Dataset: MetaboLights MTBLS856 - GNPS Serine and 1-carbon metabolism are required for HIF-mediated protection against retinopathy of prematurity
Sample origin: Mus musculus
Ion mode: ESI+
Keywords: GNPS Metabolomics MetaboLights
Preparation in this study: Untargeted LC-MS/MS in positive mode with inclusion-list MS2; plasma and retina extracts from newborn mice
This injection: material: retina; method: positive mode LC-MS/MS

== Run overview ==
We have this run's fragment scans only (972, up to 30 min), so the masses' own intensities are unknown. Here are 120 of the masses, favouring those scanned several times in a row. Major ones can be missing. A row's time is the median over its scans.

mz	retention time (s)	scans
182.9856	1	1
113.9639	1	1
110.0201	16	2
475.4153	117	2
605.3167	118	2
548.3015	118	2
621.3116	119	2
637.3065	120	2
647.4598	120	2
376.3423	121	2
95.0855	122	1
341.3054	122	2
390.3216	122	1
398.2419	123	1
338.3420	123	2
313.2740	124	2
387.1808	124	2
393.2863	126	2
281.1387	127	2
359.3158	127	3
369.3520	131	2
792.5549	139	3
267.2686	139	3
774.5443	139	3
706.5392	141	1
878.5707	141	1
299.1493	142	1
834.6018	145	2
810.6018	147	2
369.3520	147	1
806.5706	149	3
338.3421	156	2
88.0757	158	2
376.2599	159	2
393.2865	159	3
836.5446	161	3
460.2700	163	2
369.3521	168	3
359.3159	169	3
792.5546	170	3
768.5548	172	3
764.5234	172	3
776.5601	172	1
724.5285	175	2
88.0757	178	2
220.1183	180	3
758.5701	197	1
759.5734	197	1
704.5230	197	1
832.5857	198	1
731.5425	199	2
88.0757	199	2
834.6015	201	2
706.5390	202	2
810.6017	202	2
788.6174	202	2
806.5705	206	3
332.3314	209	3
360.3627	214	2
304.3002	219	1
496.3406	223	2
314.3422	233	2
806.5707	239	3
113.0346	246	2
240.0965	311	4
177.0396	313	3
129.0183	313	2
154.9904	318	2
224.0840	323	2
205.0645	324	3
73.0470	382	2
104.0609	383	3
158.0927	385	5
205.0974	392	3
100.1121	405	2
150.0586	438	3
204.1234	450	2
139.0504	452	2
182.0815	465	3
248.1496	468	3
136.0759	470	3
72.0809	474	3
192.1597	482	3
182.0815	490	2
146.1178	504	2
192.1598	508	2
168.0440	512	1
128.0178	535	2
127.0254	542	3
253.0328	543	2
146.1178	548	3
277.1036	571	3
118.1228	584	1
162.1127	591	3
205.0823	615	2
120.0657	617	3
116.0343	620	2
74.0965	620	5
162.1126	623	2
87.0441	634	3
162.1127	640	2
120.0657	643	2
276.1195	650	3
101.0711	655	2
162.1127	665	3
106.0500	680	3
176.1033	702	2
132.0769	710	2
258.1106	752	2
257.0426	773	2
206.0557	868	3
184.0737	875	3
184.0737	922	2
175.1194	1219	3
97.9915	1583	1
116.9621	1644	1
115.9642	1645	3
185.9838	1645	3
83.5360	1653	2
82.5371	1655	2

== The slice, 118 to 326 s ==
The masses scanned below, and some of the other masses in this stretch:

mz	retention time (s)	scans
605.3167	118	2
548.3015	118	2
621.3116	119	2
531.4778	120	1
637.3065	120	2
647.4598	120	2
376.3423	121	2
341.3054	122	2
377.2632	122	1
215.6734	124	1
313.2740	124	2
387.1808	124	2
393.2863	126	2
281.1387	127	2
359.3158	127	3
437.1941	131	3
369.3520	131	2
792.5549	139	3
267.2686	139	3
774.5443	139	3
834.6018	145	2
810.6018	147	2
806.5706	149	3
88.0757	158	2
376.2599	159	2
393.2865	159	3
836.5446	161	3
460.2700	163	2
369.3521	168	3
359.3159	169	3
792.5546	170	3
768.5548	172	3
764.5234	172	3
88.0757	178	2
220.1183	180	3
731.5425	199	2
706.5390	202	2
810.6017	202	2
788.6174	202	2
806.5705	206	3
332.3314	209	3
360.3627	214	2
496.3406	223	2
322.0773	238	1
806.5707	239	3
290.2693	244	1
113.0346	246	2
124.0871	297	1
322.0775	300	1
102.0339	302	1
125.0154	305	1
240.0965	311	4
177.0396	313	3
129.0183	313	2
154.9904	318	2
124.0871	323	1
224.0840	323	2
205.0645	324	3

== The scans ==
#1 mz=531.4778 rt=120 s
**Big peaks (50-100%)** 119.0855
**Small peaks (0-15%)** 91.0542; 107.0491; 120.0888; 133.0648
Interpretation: Best ion formula, uncertain: C35H63O3+. Another ion of the same compound would help confirm this. Estimated probability 0.70.
Peak assignments:
133.0648 C9H9O+
119.0855 C9H11+
107.0491 C7H7O+
91.0542 C7H7+

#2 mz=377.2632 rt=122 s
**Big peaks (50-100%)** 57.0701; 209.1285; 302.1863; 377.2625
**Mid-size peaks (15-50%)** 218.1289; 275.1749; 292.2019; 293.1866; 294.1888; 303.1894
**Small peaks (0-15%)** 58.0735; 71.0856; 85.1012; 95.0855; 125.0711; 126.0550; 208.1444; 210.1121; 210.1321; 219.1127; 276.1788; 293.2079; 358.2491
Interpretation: [M+H]+ of C21H33N3O3; best candidate, uncertain: CC(C)(C)C(=O)Nc1cc(NC(=O)C(C)(C)C)cc(NC(=O)C(C)(C)C)c1. What was isolated is the M+1 isotope of that ion. Estimated probability 0.52.

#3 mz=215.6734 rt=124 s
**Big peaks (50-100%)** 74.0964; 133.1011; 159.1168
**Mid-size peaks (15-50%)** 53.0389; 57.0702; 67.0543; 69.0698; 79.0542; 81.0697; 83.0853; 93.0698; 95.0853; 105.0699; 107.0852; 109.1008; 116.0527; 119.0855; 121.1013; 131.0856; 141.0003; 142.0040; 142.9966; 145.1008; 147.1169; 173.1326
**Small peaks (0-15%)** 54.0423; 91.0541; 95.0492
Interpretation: Unknown.

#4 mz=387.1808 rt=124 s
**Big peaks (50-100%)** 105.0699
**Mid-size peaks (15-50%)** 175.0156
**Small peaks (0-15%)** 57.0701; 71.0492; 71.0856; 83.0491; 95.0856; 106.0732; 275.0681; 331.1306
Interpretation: Best ion formula, uncertain: C22H27O6+. Estimated probability 0.64.
Candidates for C22H26O6 [M+H]+, with the chance of each:
Cc1ccc(C2OC3COC(c4ccc(C)cc4)OC3C(C(O)CO)O2)cc1: 0.49
not listed: 0.51
Peak assignments:
105.0699 C8H9+
95.0856 C7H11+
83.0491 C5H7O+
71.0856 C5H11+
71.0492 C4H7O+
57.0701 C4H9+

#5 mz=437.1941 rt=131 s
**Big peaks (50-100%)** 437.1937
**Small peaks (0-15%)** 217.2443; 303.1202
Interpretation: C24H30NaO6+; most likely C24H30O6 as [M+Na]+. No structure assigned. A better scan would help confirm this. Estimated probability 0.91.
Candidates for C24H30O6 [M+Na]+, with the chance of each:
Dimethyldibenzylidene sorbitol, Cc1ccc(C2OC3COC(c4ccc(C)c(C)c4)OC3C(C(O)CO)O2)cc1C: 0.21
CCc1ccc(C2OC3COC(c4ccc(CC)cc4)OC3C(C(O)CO)O2)cc1: 0.05
Cc1ccc(C2OC3COC(c4ccc(C)cc4C)OC3C(C(O)CO)O2)c(C)c1: 0.04
Cc1ccc(C2OCC(C3OC(c4ccc(C)c(C)c4)OC3C(O)CO)O2)cc1C: 0.04
not listed: 0.66
Peak assignments:
437.1937 C24H30NaO6+ (precursor)
303.1202 C15H20NaO5+

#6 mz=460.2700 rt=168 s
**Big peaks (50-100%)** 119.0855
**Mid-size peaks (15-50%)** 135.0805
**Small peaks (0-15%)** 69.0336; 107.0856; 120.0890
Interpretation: Tentative formulas, best first: C26H38NO6+, score 0.89. Under C26H38NO6+: fragment formulas: 135.0805 C9H11O+, 119.0855 C9H11+, 107.0856 C8H11+, 69.0336 C4H5O+. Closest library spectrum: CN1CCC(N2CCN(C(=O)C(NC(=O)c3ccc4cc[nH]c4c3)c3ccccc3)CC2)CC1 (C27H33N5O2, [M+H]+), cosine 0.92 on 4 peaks; too weak to name it.

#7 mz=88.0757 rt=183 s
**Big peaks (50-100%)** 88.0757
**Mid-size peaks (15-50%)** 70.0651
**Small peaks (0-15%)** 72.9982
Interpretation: C4H10NO+; most likely C4H9NO as [M+H]+. No structure assigned. A better scan would help confirm this. Estimated probability 0.91.
Candidates for C4H9NO [M+H]+, with the chance of each:
2-(1-Aziridinyl)ethanol, OCCN1CC1: 0.24
2-(methylamino)prop-2-en-1-ol, C=C(CO)NC: 0.05
not listed: 0.71
Peak assignments:
88.0757 C4H10NO+ (precursor)
70.0651 C4H8N+ (loss of H2O)

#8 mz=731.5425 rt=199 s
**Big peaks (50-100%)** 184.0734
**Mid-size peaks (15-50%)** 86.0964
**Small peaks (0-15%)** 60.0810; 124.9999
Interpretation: Composition C40H77NO8P+; not identified further. Estimated probability 0.98. Class: Glycerophospholipids. What was isolated is the M+1 isotope of that ion.

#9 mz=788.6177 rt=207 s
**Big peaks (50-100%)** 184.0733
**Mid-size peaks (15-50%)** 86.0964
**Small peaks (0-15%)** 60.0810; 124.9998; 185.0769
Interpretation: Level 3: PC 36:1 | C44H86NO8P | [M+H]+. Sum composition; the individual chains are not resolved.
Peak assignments:
184.0733 C5H15NO4P+
124.9998 C2H6O4P+
86.0964 C5H12N+
60.0810 C3H10N+

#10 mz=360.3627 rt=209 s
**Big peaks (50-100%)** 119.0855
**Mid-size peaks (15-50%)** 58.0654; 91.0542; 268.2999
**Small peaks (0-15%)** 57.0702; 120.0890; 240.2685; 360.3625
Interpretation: C25H46N+; most likely C25H46N as [M]+. No structure assigned. Estimated probability 0.97. Class: Benzene and substituted derivatives.
Candidates for C25H46N [M]+, with the chance of each:
(4-ethylphenyl)methyl-dimethyl-tetradecylazanium, CCCCCCCCCCCCCC[N+](C)(C)Cc1ccc(CC)cc1: 0.49
Cetalkonium, CCCCCCCCCCCCCCCC[N+](C)(C)Cc1ccccc1: 0.13
not listed: 0.38
Peak assignments:
360.3625 C25H46N+ (precursor)
268.2999 C18H38N+ (loss of C7H8)
240.2685 C16H34N+
119.0855 C9H11+
91.0542 C7H7+
58.0654 C3H8N+
57.0702 C4H9+

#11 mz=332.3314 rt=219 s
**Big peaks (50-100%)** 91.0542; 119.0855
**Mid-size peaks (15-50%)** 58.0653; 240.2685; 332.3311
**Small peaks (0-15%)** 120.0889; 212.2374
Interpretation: Best ion formula, uncertain: C23H42N+. Estimated probability 0.79.
Peak assignments:
332.3311 C23H42N+ (precursor)
240.2685 C16H34N+ (loss of C7H8)
212.2374 C14H30N+
119.0855 C9H11+
91.0542 C7H7+
58.0653 C3H8N+

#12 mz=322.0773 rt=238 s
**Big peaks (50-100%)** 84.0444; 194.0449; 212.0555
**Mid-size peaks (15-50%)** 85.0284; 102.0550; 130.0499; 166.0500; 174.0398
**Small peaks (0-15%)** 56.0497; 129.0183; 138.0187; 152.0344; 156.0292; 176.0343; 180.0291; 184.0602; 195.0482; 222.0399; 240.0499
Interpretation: C11H16NO10+; most likely C11H15NO10 as [M+H]+. No structure assigned. Estimated probability 1.00. Class: Carboxylic acids and derivatives.
Peak assignments:
240.0499 C10H10NO6+
222.0399 C10H8NO5+
212.0555 C9H10NO5+
194.0449 C9H8NO4+
184.0602 C8H10NO4+
180.0291 C8H6NO4+
176.0343 C9H6NO3+
174.0398 C6H8NO5+
166.0500 C8H8NO3+
156.0292 C6H6NO4+
152.0344 C7H6NO3+
138.0187 C6H4NO3+
130.0499 C5H8NO3+
129.0183 C5H5O4+
102.0550 C4H8NO2+
85.0284 C4H5O2+
84.0444 C4H6NO+
56.0497 C3H6N+

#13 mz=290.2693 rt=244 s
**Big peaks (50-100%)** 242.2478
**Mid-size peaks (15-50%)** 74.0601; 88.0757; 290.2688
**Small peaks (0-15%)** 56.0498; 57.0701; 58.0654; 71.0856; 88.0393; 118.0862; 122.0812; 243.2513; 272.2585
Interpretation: Composition C16H36NO3+; not identified further. Estimated probability 0.99. Class: Organonitrogen compounds.
Peak assignments:
290.2688 C16H36NO3+ (precursor)
272.2585 C16H34NO2+ (loss of H2O)
242.2478 C15H32NO+ (loss of CH4O2)
122.0812 C4H12NO3+
118.0862 C5H12NO2+
88.0757 C4H10NO+
88.0393 C3H6NO2+
74.0601 C3H8NO+
71.0856 C5H11+
58.0654 C3H8N+
57.0701 C4H9+
56.0498 C3H6N+

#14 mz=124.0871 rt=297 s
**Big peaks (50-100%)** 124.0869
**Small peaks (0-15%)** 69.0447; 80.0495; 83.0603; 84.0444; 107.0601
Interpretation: Composition C6H10N3+; not identified further. Estimated probability 1.00.
Peak assignments:
124.0869 C6H10N3+ (precursor)
107.0601 C6H7N2+ (loss of NH3)
83.0603 C4H7N2+ (loss of C2H3N)
80.0495 C5H6N+ (loss of CH4N2)
69.0447 C3H5N2+ (loss of C3H5N)

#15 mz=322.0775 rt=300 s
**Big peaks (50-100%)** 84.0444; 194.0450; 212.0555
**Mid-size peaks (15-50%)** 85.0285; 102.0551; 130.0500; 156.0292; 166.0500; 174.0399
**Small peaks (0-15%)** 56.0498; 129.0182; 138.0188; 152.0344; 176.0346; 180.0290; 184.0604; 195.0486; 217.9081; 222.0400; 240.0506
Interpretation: C11H16NO10+; most likely C11H15NO10 as [M+H]+. No structure assigned. Estimated probability 1.00. Class: Carboxylic acids and derivatives.
Peak assignments:
240.0506 C10H10NO6+
222.0400 C10H8NO5+
212.0555 C9H10NO5+
194.0450 C9H8NO4+
184.0604 C8H10NO4+
180.0290 C8H6NO4+
176.0346 C9H6NO3+
174.0399 C6H8NO5+
166.0500 C8H8NO3+
156.0292 C6H6NO4+
152.0344 C7H6NO3+
138.0188 C6H4NO3+
130.0500 C5H8NO3+
129.0182 C5H5O4+
102.0551 C4H8NO2+
85.0285 C4H5O2+
84.0444 C4H6NO+
56.0498 C3H6N+

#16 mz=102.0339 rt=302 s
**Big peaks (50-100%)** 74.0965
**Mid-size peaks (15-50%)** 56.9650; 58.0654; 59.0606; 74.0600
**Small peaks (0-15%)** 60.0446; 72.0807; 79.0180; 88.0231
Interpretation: No confident match or formula.

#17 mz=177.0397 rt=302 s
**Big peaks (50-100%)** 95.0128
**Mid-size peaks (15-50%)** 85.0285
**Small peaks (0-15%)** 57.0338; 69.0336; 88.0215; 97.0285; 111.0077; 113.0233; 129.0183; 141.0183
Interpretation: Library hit: Ascorbic acid; C6H8O6; [M+H]+; O=C1OC(C(O)CO)C(O)=C1O. The spectrum does not separate it from OCC(O)c1oc(O)c(O)c1O. Compound class: Organoheterocyclic compounds / Dihydrofurans.
Peak assignments:
141.0183 C6H5O4+ (loss of 2 H2O)
129.0183 C5H5O4+ (loss of CH4O2)
113.0233 C5H5O3+ (loss of CH2O2 + H2O)
111.0077 C5H3O3+
97.0285 C5H5O2+ (loss of CH4O4)
95.0128 C5H3O2+
85.0285 C4H5O2+ (loss of C2H4O4)
69.0336 C4H5O+
57.0338 C3H5O+

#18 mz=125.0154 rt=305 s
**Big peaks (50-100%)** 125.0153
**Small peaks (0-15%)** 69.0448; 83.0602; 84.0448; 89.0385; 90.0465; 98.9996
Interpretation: Best ion formula, uncertain: C7H6Cl+. Estimated probability 0.74.
Candidates, with the chance of each:
1-chlorohept-1-en-3,5-diyne, CC#CC#CC=CCl as [M+H]+: 0.07
(2-chlorophenyl)methanol, OCc1ccccc1Cl as [M+H-H2O]+: 0.03
not listed: 0.90
Peak assignments:
125.0153 C7H6Cl+ (precursor)
98.9996 C5H4Cl+ (loss of C2H2)
90.0465 C7H6+•
89.0385 C7H5+ (loss of HCl)

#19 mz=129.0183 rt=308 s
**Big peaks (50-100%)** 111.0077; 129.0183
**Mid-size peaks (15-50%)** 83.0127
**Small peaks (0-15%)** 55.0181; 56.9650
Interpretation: C5H5O4+; most likely C5H4O4 as [M+H]+. No structure assigned. Estimated probability 0.92.
Peak assignments:
129.0183 C5H5O4+ (precursor)
111.0077 C5H3O3+ (loss of H2O)
83.0127 C4H3O2+ (loss of CH2O2)
55.0181 C3H3O+ (loss of C2H2O3)

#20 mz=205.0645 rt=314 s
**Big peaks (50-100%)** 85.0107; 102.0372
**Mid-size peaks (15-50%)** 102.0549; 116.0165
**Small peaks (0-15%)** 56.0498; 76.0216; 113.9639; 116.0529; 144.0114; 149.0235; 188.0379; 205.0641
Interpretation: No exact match. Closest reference: Cys-gly, NC(CS)C(=O)NCC(=O)O ([M+H]+ 179.0485), shifted by +26.0157 (+C2H2). Likely C7H12N2O3S, observed as [M+H]+. The link is tentative.
Peak assignments:
205.0641 C7H13N2O3S+ (precursor)
188.0379 C7H10NO3S+ (loss of NH3)
144.0114 C5H6NO2S+ (loss of C2H7NO)
116.0165 C4H6NOS+ (loss of C3H7NO2)
102.0549 C4H8NO2+
102.0372 C4H8NS+
85.0107 C4H5S+
76.0216 C2H6NS+

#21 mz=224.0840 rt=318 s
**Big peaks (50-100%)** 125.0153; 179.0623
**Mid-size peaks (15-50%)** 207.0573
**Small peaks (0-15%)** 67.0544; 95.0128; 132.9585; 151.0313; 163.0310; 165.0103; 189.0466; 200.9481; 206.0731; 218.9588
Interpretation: Composition C12H15ClNO+; not identified further. Estimated probability 1.00. Class: Benzene and substituted derivatives.
Peak assignments:
207.0573 C12H12ClO+ (loss of NH3)
206.0731 C12H13ClN+ (loss of H2O)
189.0466 C12H10Cl+ (loss of H2O + NH3)
179.0623 C11H12Cl+ (loss of CH3NO)
165.0103 C9H6ClO+ (loss of C3H9N)
163.0310 C10H8Cl+ (loss of C2H7NO)
151.0313 C9H8Cl+ (loss of C3H7NO)
125.0153 C7H6Cl+ (loss of C5H9NO)
67.0544 C5H7+

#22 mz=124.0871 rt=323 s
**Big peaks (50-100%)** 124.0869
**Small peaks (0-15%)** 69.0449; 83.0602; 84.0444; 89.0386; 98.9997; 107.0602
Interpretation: Composition C6H10N3+; not identified further. Estimated probability 1.00.
Peak assignments:
124.0869 C6H10N3+ (precursor)
107.0602 C6H7N2+ (loss of NH3)
83.0602 C4H7N2+ (loss of C2H3N)
69.0449 C3H5N2+ (loss of C3H5N)

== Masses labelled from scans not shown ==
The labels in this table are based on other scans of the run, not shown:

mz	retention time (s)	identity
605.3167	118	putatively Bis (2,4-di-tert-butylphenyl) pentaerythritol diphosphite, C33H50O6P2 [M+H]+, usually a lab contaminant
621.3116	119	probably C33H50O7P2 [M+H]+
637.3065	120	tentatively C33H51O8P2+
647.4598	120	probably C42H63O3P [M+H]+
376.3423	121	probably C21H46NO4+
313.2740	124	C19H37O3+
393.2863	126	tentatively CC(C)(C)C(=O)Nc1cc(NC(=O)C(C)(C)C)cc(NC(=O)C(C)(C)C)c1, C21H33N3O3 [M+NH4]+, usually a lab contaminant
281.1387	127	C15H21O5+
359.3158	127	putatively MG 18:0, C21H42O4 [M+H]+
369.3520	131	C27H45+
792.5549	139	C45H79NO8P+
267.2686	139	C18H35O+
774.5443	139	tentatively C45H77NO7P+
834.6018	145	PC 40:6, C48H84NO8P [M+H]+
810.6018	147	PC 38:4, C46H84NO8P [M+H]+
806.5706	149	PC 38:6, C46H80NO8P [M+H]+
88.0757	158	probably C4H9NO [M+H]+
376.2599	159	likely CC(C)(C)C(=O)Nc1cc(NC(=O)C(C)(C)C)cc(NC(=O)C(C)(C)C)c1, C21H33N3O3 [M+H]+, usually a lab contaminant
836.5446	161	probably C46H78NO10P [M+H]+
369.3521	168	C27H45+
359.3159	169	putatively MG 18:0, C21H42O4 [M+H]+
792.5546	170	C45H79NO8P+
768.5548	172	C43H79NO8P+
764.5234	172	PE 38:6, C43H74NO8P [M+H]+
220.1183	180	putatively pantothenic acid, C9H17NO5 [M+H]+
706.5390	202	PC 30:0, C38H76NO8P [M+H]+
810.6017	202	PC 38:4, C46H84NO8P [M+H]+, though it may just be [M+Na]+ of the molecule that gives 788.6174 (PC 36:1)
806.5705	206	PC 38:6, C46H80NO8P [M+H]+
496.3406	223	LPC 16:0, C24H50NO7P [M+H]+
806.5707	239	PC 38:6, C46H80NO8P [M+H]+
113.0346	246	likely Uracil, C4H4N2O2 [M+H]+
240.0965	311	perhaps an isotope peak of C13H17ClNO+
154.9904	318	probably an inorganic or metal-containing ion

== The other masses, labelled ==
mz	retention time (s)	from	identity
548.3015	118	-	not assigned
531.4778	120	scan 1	tentatively C35H63O3+
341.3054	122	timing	probably [M+H-H2O]+ of the molecule that gives 359.3158 (putatively MG 18:0)
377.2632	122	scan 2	perhaps an isotope peak of C21H34N3O3+
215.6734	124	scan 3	not assigned
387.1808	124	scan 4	tentatively C22H27O6+
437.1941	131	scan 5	probably C24H30O6 [M+Na]+
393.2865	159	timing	probably [M+NH4]+ of the molecule that gives 376.2599 (C21H33N3O3), usually a lab contaminant
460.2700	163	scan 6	not assigned
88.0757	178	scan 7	probably C4H9NO [M+H]+
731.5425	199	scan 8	perhaps an isotope peak of C40H77NO8P+
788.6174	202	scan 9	PC 36:1, C44H86NO8P [M+H]+
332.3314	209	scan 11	tentatively C23H42N+
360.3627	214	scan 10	probably C25H46N [M]+
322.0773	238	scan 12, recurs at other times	probably C11H15NO10 [M+H]+ (perhaps background, or a peak's tail)
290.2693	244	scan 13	C16H36NO3+
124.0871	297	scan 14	C6H10N3+
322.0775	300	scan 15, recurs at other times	probably C11H15NO10 [M+H]+ (perhaps background, or a peak's tail)
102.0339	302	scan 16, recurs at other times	not assigned (perhaps background, or a peak's tail)
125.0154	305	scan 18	tentatively C7H6Cl+
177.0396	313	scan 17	putatively Ascorbic acid or an isomer, C6H8O6 [M+H]+
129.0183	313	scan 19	probably C5H4O4 [M+H]+
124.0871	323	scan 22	C6H10N3+
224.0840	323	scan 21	C12H15ClNO+
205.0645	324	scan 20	probably C7H12N2O3S [M+H]+

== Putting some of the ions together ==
- At 127 s, 2 masses probably come from one molecule, putatively MG 18:0 (C21H42O4): 359.3158 [M+H]+ and 341.3054 [M+H-H2O]+.
- At 159 s, 2 masses probably come from one molecule, likely CC(C)(C)C(=O)Nc1cc(NC(=O)C(C)(C)C)cc(NC(=O)C(C)(C)C)c1 (C21H33N3O3), usually a lab contaminant: 376.2599 [M+H]+ and 393.2865 [M+NH4]+.